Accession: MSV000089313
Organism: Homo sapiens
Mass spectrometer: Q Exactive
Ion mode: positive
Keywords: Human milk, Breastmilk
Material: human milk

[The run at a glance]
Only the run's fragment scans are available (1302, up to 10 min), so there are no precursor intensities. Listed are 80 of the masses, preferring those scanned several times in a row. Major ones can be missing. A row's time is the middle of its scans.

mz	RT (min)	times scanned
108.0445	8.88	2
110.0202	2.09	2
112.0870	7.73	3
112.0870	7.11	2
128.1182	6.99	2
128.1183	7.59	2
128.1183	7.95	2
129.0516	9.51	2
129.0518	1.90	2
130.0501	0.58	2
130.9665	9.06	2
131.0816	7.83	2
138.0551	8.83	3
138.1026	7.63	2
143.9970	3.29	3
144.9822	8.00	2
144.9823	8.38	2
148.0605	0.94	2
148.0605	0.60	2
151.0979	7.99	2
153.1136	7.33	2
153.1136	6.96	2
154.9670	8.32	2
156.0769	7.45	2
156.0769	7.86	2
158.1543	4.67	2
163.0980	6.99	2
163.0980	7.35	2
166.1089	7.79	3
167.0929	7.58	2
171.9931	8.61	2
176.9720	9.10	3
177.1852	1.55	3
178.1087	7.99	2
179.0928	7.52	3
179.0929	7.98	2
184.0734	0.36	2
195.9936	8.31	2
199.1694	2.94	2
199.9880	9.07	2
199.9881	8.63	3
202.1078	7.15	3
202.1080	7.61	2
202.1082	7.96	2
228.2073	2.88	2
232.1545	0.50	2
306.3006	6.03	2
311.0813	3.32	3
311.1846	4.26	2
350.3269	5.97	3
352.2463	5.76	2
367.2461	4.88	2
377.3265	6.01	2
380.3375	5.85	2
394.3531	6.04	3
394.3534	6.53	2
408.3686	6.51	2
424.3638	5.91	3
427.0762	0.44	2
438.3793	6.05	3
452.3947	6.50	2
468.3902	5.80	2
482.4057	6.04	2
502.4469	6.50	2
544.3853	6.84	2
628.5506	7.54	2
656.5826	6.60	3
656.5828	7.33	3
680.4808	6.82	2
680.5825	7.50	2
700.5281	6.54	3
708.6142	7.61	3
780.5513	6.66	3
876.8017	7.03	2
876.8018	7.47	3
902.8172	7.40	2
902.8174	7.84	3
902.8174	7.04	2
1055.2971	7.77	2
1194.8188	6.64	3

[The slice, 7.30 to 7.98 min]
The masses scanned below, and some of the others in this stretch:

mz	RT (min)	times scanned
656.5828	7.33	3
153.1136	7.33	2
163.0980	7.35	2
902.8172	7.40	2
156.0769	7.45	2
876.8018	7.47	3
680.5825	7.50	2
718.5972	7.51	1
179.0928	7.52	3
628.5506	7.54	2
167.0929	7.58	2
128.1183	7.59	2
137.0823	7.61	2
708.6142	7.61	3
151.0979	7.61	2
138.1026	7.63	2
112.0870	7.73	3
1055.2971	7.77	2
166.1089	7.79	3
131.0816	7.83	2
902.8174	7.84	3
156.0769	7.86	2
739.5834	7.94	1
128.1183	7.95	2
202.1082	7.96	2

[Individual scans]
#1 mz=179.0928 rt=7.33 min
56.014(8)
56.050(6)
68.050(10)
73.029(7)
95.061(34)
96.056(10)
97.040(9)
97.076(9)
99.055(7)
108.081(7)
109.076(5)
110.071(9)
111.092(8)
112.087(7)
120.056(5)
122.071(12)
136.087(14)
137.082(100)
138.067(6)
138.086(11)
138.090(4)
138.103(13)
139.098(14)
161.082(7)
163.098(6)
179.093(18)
Assigned product ions: 137.082 C6H9N4+, 136.087 C7H10N3+, 122.071 C6H8N3+, 96.056 C4H6N3+, 95.061 C5H7N2+, 68.050 C4H6N+. Ion formula C8H11N4O+; adduct and structure open.

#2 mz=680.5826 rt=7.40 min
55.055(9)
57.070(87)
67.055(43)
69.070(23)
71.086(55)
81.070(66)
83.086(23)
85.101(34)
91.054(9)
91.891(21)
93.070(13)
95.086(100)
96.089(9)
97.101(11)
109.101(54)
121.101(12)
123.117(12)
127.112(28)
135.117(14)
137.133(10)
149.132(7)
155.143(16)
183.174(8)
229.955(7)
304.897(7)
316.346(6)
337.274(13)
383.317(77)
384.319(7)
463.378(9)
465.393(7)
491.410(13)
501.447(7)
Fragment formulas: 383.317 C23H43O4+, 95.086 C7H11+, 57.070 C4H9+. triacylglycerol; TG 38:2; C41H74O6; [M+NH4]+.

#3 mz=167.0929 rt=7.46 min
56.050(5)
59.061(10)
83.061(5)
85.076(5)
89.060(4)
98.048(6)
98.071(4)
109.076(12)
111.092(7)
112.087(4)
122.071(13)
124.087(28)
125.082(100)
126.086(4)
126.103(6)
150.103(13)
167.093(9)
Fragment formulas: 125.082 C5H9N4+, 124.087 C6H10N3+, 122.071 C6H8N3+. Ion formula C7H11N4O+; adduct and structure open.

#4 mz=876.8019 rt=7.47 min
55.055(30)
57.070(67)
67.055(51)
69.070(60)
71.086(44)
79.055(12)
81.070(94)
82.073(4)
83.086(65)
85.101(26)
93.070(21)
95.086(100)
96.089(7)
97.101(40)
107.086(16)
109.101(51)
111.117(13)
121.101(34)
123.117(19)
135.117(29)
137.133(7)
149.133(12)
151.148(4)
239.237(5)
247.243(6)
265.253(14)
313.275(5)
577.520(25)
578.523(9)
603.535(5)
Fragment formulas: 95.086 C7H11+, 81.070 C6H9+. triacylglycerol; TG 52:2; C55H102O6; [M+NH4]+.

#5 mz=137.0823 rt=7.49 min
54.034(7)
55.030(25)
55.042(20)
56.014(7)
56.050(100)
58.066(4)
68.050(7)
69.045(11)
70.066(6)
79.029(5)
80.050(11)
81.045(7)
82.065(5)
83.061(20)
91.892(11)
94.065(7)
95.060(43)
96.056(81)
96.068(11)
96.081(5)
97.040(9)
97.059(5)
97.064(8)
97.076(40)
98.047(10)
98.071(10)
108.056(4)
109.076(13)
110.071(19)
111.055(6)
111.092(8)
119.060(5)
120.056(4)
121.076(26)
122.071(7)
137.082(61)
Peaks explained: 96.056 C4H6N3+, 56.050 C3H6N+. Ion formula C6H9N4+; adduct and structure open.

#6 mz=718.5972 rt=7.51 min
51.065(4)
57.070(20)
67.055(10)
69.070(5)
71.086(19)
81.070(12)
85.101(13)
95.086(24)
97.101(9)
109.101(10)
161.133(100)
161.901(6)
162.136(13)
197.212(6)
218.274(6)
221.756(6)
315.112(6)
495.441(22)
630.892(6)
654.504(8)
Fragment formulas: 161.133 C12H17+, 95.086 C7H11+. Best ion formula, uncertain: C44H80NO6+.

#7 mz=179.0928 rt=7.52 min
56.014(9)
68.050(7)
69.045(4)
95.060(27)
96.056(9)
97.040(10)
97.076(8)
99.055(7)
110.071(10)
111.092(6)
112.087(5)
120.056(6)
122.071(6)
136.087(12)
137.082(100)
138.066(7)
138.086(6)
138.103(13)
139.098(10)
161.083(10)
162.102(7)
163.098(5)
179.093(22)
Peaks explained: 137.082 C6H9N4+, 95.060 C5H7N2+. Ion formula C8H11N4O+; adduct and structure open.

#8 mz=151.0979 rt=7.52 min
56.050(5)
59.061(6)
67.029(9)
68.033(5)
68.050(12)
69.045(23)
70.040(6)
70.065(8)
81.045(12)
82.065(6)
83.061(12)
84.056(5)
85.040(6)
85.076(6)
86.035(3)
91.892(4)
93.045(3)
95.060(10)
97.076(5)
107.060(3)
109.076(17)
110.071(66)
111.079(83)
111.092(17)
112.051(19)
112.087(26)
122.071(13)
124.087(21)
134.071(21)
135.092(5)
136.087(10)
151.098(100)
Assigned product ions: 134.071 C7H8N3+, 124.087 C6H10N3+, 112.087 C5H10N3+, 111.092 C6H11N2+, 110.071 C5H8N3+, 69.045 C3H5N2+. Ion formula C7H11N4+; adduct and structure open.

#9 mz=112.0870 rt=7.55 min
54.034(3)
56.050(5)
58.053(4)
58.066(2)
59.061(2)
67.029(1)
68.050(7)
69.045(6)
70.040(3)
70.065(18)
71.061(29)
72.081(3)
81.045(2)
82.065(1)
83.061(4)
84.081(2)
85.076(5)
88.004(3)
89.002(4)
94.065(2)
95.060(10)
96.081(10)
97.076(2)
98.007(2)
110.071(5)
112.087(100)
Assigned ions: 95.060 C5H7N2+, 85.076 C4H9N2+, 71.061 C3H7N2+, 70.065 C4H8N+, 69.045 C3H5N2+, 68.050 C4H6N+. Ion formula C5H10N3+; adduct and structure open.

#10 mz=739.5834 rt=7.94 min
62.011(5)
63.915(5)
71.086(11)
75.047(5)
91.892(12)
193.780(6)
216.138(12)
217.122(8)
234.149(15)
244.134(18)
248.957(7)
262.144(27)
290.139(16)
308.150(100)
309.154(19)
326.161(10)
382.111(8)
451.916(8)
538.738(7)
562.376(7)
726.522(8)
Best ion formula, uncertain: C45H80NaO6+. Another ion of the same compound would help confirm this. Much of the strong signal is not assigned to this ion.

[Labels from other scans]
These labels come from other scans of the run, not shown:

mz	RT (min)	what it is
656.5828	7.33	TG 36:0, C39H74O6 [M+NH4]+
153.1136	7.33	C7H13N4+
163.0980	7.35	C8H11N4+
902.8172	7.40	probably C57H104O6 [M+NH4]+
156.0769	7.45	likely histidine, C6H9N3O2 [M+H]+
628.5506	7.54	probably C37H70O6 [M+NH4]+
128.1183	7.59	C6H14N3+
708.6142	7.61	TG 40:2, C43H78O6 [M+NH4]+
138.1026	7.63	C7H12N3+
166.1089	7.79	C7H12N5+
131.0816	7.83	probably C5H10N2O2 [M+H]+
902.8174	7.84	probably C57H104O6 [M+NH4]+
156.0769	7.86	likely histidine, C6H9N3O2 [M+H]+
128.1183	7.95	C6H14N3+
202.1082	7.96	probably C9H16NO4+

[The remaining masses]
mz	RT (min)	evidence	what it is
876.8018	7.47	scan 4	TG 52:2, C55H102O6 [M+NH4]+
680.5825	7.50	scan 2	TG 38:2, C41H74O6 [M+NH4]+
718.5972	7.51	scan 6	tentatively C44H80NO6+
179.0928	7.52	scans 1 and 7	C8H11N4O+
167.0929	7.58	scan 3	C7H11N4O+
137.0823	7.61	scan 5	C6H9N4+
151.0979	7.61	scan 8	C7H11N4+
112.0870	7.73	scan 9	C5H10N3+
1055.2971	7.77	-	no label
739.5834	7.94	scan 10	tentatively C45H80NaO6+ (the spectrum may be mixed)